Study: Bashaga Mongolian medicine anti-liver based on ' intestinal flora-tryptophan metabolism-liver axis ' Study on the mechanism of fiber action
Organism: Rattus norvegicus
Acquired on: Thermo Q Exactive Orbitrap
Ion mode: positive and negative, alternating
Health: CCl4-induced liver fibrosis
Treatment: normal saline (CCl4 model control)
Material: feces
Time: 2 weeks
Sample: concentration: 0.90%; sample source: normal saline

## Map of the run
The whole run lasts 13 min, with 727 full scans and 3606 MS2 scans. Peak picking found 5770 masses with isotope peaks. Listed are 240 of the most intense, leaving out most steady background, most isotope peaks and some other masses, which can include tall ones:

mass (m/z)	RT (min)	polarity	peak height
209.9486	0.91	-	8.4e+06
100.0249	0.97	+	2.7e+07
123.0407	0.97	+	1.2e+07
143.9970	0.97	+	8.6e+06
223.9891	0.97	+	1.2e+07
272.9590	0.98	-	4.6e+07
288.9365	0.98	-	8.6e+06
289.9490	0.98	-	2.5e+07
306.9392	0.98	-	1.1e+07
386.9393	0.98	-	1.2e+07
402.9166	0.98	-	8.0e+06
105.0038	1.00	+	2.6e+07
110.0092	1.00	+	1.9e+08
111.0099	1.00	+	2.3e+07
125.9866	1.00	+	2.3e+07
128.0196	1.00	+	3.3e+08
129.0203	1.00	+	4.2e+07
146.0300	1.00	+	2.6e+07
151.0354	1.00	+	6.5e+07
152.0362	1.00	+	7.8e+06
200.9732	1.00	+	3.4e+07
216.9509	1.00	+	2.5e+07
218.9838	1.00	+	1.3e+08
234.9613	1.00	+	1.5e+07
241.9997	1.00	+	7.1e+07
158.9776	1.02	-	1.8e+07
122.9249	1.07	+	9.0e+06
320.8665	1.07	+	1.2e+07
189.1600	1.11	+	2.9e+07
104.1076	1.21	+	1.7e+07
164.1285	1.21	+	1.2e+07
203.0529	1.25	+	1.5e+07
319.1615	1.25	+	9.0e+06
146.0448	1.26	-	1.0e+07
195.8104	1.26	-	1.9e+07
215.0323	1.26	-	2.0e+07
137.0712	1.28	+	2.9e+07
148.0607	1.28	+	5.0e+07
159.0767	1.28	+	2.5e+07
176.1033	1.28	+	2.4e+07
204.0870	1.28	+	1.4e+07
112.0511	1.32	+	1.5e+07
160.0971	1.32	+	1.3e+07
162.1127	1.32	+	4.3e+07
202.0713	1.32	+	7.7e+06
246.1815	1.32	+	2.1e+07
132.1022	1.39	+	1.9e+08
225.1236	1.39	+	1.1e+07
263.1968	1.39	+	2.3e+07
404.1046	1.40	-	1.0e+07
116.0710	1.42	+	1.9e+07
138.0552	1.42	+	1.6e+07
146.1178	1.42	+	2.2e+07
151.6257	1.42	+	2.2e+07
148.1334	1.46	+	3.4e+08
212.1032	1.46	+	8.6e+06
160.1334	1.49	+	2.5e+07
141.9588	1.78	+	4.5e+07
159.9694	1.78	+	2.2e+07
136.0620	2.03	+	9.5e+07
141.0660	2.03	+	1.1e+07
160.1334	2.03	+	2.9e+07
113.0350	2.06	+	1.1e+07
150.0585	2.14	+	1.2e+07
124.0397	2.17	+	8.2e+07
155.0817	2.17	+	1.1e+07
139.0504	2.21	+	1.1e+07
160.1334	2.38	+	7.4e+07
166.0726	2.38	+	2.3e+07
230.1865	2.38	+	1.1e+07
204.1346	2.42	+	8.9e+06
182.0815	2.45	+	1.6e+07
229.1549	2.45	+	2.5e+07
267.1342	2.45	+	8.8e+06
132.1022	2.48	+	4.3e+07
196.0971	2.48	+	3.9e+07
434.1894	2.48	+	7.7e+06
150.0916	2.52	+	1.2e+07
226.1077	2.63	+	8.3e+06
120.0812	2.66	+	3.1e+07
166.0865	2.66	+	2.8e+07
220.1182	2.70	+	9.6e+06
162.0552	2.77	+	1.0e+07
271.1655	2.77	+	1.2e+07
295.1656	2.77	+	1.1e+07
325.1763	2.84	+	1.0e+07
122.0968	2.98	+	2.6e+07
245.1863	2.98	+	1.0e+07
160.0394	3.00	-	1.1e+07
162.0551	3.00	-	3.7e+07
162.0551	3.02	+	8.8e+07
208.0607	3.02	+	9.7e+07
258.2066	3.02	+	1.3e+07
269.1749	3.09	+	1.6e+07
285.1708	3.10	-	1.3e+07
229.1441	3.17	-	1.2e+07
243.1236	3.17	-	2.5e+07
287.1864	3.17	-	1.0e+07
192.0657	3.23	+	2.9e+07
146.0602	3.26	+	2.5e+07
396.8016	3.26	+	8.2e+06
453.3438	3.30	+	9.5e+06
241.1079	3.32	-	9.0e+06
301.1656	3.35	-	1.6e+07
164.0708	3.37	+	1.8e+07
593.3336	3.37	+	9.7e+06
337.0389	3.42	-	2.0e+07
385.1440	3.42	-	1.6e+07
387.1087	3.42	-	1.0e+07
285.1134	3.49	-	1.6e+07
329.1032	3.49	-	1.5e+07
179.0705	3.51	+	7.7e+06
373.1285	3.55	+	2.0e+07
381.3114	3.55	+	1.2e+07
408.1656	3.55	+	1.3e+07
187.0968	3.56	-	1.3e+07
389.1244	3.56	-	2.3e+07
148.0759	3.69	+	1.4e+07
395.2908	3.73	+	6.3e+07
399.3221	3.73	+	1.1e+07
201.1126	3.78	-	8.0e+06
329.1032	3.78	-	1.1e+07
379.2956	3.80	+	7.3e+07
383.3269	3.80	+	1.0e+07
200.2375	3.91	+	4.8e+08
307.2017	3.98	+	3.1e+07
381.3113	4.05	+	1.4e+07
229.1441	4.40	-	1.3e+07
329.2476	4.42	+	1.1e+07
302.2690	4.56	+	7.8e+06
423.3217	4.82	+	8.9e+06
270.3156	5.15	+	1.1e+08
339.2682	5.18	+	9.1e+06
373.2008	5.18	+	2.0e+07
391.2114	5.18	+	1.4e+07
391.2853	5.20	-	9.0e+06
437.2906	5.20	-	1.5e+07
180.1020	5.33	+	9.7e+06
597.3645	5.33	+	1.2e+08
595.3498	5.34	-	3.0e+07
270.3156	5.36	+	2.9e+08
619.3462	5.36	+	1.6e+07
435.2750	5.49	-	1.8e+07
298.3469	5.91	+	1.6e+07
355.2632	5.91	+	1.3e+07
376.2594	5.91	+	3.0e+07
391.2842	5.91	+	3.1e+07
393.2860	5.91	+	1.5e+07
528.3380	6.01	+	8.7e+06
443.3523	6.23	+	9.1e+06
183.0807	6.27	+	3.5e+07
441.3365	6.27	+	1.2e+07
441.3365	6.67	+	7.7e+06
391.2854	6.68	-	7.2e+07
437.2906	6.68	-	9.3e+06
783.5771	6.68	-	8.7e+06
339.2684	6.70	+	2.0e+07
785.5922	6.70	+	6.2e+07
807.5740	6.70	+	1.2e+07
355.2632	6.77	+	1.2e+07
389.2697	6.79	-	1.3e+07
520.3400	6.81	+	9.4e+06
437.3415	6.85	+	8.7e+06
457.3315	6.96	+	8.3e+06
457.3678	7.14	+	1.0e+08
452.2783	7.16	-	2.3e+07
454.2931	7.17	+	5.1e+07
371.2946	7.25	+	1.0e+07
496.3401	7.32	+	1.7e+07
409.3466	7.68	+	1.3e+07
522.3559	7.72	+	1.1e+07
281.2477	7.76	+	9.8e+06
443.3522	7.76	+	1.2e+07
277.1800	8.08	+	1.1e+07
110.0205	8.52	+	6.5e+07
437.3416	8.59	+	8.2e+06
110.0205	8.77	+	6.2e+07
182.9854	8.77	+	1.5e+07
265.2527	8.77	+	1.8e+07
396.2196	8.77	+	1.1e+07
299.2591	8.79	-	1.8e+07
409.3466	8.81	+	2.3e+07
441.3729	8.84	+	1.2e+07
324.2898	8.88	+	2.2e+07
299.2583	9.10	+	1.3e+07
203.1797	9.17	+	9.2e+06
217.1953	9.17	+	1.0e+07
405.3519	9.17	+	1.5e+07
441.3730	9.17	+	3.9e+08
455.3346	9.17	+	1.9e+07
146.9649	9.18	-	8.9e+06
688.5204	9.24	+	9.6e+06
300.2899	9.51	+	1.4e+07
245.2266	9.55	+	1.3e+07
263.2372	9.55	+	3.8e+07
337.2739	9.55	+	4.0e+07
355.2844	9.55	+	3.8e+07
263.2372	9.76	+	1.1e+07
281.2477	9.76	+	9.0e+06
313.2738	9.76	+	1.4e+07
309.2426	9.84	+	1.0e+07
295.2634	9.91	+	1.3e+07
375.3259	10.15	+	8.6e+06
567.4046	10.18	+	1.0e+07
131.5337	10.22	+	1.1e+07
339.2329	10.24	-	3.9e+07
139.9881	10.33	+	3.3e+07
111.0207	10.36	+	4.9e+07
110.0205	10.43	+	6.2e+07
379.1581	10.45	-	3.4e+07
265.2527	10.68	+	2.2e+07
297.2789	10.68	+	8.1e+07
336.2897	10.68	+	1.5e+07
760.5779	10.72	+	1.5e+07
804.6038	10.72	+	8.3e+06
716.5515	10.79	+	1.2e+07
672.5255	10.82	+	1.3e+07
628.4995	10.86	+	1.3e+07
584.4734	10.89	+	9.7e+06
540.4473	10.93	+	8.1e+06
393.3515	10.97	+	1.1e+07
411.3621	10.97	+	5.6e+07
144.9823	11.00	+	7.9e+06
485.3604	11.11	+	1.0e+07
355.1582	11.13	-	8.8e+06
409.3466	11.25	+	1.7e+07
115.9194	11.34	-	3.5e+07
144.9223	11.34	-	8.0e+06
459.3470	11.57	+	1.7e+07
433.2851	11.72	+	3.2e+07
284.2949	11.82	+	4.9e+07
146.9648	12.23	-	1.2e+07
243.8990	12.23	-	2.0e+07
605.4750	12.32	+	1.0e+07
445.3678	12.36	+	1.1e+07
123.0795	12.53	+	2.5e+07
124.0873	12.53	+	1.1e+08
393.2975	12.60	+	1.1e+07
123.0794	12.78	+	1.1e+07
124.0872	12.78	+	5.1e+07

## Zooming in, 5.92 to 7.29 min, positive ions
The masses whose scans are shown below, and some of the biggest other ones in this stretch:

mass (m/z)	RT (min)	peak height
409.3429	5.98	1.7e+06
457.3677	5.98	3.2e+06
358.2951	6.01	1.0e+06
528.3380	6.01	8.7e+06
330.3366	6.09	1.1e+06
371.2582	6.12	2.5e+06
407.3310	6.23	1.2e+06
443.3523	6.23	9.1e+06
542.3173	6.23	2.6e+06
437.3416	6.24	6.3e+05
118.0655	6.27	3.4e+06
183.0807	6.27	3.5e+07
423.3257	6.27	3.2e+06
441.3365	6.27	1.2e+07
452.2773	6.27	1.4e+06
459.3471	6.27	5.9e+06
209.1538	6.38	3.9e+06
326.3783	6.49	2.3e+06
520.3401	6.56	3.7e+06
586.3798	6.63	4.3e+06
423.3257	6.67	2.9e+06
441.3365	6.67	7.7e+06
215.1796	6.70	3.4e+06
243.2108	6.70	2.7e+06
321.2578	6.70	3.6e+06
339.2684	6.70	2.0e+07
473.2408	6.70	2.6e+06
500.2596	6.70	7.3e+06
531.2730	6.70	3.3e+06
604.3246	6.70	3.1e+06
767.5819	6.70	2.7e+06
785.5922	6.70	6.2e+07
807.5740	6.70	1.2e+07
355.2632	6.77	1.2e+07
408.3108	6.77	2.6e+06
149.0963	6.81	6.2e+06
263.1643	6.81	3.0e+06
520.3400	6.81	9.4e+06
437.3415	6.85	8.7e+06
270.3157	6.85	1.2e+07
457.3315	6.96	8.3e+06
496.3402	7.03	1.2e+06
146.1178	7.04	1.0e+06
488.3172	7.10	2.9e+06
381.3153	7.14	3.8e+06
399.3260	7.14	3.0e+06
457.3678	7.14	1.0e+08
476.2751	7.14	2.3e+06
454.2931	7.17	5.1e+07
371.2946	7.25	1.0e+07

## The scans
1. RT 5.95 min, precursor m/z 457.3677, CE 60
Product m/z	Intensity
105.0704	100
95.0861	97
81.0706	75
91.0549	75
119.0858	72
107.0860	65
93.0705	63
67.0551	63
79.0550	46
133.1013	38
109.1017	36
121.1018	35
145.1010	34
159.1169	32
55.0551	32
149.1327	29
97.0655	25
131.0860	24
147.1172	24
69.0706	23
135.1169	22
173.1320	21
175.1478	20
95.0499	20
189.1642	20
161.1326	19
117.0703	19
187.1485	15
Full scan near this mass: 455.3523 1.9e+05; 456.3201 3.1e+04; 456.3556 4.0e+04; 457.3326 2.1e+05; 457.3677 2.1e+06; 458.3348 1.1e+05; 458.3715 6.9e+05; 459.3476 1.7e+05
Fragment formulas: 105.0704 C8H9+, 95.0861 C7H11+, 91.0549 C7H7+, 81.0706 C6H9+. Likely formula C30H48O3 ([M+H]+, ion C30H49O3+).

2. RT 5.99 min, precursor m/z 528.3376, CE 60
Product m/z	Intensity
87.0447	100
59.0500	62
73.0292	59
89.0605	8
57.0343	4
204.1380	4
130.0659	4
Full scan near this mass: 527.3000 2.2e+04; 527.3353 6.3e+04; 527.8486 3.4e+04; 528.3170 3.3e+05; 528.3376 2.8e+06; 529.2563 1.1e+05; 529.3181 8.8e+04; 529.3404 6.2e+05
Assigned ions: 87.0447 C4H7O2+, 59.0500 C3H7O+. Likely formula C24H46O11 ([M+NH4]+, ion C24H50NO11+).

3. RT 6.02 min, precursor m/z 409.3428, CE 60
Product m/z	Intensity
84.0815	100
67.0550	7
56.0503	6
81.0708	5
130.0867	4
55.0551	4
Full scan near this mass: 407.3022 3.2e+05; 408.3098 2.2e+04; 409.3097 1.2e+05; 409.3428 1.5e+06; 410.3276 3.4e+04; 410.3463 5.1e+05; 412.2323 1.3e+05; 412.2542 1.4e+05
Assigned product ions: 84.0815 C5H10N+, 81.0708 C6H9+, 67.0550 C5H7+, 56.0503 C3H6N+. Likely formula C24H44N2O3 ([M+H]+, ion C24H45N2O3+). Likely class: Carboxylic acids and derivatives.

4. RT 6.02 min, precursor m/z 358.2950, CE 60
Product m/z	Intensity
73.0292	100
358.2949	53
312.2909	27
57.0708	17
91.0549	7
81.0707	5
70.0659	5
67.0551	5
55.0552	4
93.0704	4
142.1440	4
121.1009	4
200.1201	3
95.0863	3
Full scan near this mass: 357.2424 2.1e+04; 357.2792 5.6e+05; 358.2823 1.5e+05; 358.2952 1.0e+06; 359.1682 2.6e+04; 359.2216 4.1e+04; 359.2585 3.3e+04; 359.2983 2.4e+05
Tentative composition C20H40NO4+. This ion alone may not settle the call.

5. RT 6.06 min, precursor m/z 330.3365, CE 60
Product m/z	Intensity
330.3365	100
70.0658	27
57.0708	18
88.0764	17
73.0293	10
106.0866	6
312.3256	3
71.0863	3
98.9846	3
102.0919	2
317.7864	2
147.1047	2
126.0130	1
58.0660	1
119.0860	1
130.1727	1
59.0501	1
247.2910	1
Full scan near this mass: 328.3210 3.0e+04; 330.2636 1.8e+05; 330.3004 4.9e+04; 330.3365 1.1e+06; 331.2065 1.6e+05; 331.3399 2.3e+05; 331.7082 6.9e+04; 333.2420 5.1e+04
Peaks explained: 73.0293 C3H5O2+, 71.0863 C5H11+, 59.0501 C3H7O+, 57.0708 C4H9+. Ion formula C20H44NO2+; adduct and structure open.

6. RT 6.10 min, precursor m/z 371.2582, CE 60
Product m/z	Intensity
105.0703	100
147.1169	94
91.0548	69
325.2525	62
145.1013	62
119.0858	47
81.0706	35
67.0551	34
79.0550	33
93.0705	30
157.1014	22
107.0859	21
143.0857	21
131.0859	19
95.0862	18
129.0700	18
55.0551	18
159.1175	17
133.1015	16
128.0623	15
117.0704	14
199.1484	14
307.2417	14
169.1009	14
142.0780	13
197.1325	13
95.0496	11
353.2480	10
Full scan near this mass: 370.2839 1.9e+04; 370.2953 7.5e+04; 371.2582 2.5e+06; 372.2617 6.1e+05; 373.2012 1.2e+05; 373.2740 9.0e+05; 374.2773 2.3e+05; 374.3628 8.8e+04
Peaks explained: 147.1169 C11H15+, 145.1013 C11H13+, 119.0858 C9H11+, 105.0703 C8H9+, 91.0548 C7H7+, 81.0706 C6H9+. Ion formula C24H35O3+; adduct and structure open. Likely class: Steroids and steroid derivatives.

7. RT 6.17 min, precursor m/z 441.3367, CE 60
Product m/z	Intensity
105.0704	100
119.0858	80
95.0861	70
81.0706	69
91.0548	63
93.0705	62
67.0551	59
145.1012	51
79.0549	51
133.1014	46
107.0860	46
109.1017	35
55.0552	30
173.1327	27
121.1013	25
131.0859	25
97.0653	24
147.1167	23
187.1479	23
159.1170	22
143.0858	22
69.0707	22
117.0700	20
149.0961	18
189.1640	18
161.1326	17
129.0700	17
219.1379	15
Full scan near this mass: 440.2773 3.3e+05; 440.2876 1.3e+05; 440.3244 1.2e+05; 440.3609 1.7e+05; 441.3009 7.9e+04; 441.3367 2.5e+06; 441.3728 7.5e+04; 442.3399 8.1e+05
Fragment formulas: 119.0858 C9H11+, 105.0704 C8H9+, 95.0861 C7H11+, 93.0705 C7H9+, 91.0548 C7H7+, 81.0706 C6H9+. Ion formula C29H45O3+; adduct and structure open.

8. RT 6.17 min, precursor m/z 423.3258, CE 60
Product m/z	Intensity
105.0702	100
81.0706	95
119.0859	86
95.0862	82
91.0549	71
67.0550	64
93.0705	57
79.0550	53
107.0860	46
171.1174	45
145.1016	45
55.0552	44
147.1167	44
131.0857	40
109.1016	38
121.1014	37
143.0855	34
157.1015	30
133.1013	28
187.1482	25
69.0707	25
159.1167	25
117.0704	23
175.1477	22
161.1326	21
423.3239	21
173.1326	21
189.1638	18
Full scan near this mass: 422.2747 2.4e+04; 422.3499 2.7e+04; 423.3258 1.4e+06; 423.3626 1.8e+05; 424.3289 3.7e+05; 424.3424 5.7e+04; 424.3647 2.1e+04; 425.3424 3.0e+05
Assigned product ions: 119.0859 C9H11+, 105.0702 C8H9+, 95.0862 C7H11+, 81.0706 C6H9+. Ion formula C29H43O2+; adduct and structure open.

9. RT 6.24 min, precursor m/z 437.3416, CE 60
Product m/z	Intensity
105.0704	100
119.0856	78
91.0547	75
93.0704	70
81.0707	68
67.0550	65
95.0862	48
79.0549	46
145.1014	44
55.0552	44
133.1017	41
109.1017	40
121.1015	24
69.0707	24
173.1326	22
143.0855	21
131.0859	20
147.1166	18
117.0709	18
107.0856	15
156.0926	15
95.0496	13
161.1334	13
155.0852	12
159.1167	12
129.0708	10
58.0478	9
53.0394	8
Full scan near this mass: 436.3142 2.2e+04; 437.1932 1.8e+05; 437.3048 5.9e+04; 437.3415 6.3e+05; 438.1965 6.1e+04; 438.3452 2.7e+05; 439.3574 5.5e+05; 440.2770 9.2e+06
Fragments: 119.0856 C9H11+, 105.0704 C8H9+, 93.0704 C7H9+, 91.0547 C7H7+, 81.0707 C6H9+, 67.0550 C5H7+. Ion formula C30H45O2+; adduct and structure open. Likely class: Prenol lipids.

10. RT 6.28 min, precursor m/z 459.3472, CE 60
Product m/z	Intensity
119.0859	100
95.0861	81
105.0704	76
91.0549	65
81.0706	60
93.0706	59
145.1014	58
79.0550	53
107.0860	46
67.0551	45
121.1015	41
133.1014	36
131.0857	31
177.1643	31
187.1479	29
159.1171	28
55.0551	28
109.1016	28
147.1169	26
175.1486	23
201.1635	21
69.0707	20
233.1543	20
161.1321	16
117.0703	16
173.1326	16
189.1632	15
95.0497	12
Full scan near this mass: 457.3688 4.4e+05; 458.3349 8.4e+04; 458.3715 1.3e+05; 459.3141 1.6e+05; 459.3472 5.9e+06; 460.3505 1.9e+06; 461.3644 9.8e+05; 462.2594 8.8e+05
Assigned product ions: 119.0859 C9H11+, 95.0861 C7H11+. Likely formula C29H46O4 ([M+H]+, ion C29H47O4+). Likely class: Prenol lipids.

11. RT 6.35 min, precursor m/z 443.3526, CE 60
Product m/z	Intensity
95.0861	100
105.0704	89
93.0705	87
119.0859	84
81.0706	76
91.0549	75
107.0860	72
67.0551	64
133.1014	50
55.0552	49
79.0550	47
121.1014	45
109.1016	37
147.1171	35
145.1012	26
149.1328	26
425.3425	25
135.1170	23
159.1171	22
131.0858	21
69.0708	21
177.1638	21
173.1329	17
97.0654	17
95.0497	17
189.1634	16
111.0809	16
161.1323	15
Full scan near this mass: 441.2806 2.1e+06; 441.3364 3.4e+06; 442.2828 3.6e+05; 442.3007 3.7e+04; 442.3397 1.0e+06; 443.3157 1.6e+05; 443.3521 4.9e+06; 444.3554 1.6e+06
Fragment formulas: 105.0704 C8H9+, 95.0861 C7H11+, 93.0705 C7H9+. Ion formula C29H47O3+; adduct and structure open.

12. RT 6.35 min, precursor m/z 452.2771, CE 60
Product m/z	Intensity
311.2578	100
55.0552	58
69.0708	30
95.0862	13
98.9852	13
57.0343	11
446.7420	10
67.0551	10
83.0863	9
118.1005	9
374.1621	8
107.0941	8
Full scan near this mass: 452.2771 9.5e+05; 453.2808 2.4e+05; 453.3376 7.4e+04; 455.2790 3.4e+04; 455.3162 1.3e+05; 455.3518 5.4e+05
Peaks explained: 69.0708 C5H9+, 55.0552 C4H7+. LPE 16:1, C21H42NO7P, [M+H]+; lysophosphatidylethanolamine by its class-specific fragments. Double-bond position and branching are not determined.

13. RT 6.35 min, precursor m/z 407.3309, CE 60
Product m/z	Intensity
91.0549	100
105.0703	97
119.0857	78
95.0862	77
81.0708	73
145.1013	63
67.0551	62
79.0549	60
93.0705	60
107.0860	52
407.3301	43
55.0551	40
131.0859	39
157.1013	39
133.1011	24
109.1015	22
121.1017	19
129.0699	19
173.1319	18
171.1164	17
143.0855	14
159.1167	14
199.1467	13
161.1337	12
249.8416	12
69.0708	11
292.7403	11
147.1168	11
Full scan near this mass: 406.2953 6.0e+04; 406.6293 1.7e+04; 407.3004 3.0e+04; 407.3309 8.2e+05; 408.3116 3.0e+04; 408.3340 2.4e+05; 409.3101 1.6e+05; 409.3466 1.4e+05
Peaks explained: 105.0703 C8H9+, 91.0549 C7H7+. Ion formula C29H43O+; adduct and structure open.

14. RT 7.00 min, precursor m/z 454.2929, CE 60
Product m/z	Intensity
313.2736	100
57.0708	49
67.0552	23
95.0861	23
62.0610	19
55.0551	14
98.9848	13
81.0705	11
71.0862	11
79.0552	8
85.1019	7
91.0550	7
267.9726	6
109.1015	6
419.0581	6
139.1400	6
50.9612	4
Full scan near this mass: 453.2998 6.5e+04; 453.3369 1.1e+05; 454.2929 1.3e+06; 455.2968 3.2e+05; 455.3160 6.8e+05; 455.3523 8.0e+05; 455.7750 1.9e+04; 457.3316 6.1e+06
Peaks explained: 98.9848 H4O4P+, 95.0861 C7H11+, 67.0552 C5H7+, 62.0610 C2H8NO+, 57.0708 C4H9+, 55.0551 C4H7+. LPE 16:0, C21H44NO7P, [M+H]+; lysophosphatidylethanolamine by its class-specific fragments.

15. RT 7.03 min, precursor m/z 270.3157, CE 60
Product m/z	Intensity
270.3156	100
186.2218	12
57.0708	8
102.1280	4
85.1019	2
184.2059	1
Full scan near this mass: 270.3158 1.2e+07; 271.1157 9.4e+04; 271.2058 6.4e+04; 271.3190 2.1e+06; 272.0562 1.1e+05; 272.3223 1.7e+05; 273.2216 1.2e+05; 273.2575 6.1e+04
Peaks explained: 186.2218 C12H28N+, 184.2059 C12H26N+, 102.1280 C6H16N+, 85.1019 C6H13+, 57.0708 C4H9+. Ion formula C18H40N+; adduct and structure open. Likely class: Organonitrogen compounds.

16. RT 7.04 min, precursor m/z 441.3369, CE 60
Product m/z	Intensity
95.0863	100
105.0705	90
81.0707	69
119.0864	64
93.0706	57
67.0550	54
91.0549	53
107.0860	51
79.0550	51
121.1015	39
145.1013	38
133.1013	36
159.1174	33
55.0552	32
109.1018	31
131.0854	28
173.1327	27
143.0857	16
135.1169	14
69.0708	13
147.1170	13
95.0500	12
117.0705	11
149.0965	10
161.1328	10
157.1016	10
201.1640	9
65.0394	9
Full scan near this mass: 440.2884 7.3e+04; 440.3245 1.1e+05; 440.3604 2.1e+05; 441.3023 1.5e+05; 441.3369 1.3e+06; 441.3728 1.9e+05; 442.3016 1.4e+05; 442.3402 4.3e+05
Assigned ions: 119.0864 C9H11+, 105.0705 C8H9+, 95.0863 C7H11+, 93.0706 C7H9+, 81.0707 C6H9+, 67.0550 C5H7+. Ion formula C29H45O3+; adduct and structure open.

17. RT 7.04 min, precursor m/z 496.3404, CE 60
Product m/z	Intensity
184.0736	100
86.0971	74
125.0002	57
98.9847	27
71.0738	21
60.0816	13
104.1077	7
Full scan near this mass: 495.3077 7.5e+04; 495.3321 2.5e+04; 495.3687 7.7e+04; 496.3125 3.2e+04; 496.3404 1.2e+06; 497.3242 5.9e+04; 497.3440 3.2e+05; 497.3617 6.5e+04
LPC 16:0, C24H50NO7P, [M+H]+; lysophosphatidylcholine by its class-specific fragments.

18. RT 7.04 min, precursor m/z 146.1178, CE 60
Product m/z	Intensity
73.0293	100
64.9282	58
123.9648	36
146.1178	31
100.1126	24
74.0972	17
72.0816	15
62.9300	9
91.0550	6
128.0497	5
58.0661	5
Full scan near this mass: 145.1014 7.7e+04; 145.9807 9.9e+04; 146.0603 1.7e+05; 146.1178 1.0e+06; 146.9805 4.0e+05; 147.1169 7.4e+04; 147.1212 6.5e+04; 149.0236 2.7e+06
Fragment formulas: 100.1126 C6H14N+, 73.0293 C3H5O2+. Ion formula C7H16NO2+; adduct and structure open.

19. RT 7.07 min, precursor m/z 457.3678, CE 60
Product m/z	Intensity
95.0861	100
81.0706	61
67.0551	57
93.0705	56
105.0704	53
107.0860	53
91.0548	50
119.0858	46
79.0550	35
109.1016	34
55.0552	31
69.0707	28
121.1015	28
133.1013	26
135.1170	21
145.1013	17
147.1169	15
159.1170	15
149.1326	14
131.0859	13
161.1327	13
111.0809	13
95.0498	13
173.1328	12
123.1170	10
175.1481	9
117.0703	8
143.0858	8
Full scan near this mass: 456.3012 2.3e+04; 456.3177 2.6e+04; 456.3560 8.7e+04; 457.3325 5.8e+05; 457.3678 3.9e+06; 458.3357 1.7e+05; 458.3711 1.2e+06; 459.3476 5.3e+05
Peaks explained: 107.0860 C8H11+, 105.0704 C8H9+, 95.0861 C7H11+, 93.0705 C7H9+, 81.0706 C6H9+, 67.0551 C5H7+. Likely formula C30H48O3 ([M+H]+, ion C30H49O3+). Likely class: Prenol lipids.

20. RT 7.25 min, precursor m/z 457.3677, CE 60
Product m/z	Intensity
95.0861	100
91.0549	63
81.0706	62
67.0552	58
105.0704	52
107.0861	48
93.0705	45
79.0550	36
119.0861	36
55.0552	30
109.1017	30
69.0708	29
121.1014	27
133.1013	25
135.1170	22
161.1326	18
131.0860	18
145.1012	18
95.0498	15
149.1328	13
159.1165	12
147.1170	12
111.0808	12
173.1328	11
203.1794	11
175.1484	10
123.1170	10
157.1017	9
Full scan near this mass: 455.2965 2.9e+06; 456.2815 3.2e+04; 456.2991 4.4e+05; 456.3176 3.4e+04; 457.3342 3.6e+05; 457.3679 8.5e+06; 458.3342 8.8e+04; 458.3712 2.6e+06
Fragment formulas: 95.0861 C7H11+, 91.0549 C7H7+, 81.0706 C6H9+. Likely formula C30H48O3 ([M+H]+, ion C30H49O3+). Likely class: Prenol lipids.

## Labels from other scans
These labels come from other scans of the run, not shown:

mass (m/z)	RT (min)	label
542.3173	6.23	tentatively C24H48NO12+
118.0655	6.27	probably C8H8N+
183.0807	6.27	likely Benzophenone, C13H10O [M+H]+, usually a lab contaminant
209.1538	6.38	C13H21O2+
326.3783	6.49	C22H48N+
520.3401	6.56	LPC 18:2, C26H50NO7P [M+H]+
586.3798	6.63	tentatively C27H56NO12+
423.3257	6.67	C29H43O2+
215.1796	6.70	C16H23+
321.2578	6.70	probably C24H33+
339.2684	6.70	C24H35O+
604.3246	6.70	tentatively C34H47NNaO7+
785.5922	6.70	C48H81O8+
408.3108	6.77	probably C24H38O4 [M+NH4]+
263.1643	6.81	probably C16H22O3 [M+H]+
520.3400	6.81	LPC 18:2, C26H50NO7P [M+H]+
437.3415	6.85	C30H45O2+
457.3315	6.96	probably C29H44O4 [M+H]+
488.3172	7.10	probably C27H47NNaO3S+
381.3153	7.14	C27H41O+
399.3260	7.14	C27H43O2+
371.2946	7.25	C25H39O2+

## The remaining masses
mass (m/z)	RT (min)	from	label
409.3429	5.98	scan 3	probably C24H44N2O3 [M+H]+
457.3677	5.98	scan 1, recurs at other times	probably C30H48O3 [M+H]+ (perhaps background, or a peak's tail)
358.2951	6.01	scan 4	tentatively C20H40NO4+
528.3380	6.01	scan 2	probably C24H46O11 [M+NH4]+
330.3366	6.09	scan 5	C20H44NO2+
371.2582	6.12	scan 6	C24H35O3+
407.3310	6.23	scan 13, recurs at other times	C29H43O+ (perhaps background, or a peak's tail)
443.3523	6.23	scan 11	C29H47O3+
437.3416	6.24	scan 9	C30H45O2+
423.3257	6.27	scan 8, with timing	probably [M+H-2H2O]+ of the molecule that gives 459.3471 (C29H46O4)
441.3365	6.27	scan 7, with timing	probably [M+H-H2O]+ of the molecule that gives 459.3471 (C29H46O4)
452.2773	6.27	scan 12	LPE 16:1, C21H42NO7P [M+H]+
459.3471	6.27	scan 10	probably C29H46O4 [M+H]+
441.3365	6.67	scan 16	C29H45O3+
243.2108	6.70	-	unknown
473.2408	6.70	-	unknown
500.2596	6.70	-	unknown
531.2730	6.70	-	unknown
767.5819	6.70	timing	probably [M+H-H2O]+ of the molecule that gives 785.5922 (C48H80O8)
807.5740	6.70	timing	probably [M+Na]+ of the molecule that gives 785.5922 (C48H80O8)
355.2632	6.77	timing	probably [M+H-2H2O]+ of the molecule that gives 408.3108 (C24H38O4)
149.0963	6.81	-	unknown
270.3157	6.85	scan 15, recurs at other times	C18H40N+ (perhaps background, or a peak's tail)
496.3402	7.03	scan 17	LPC 16:0, C24H50NO7P [M+H]+
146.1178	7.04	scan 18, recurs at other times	C7H16NO2+ (perhaps background, or a peak's tail)
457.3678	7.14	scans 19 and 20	probably C30H48O3 [M+H]+
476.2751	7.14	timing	probably [M+Na]+ of the molecule that gives 454.2931 (LPE 16:0)
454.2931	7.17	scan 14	LPE 16:0, C21H44NO7P [M+H]+

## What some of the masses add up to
- At 6.27 min, 3 masses probably come from one molecule, C29H46O4: 459.3471 [M+H]+, 441.3365 [M+H-H2O]+ and 423.3257 [M+H-2H2O]+.
- At 6.70 min, 3 masses probably come from one molecule, C48H80O8: 785.5922 [M+H]+, 807.5740 [M+Na]+ and 767.5819 [M+H-H2O]+.
- At 6.77 min, 2 masses probably come from one molecule, C24H38O4: 408.3108 [M+NH4]+ and 355.2632 [M+H-2H2O]+.
- At 7.17 min, 2 masses probably come from one molecule, LPE 16:0 (C21H44NO7P): 454.2931 [M+H]+ and 476.2751 [M+Na]+.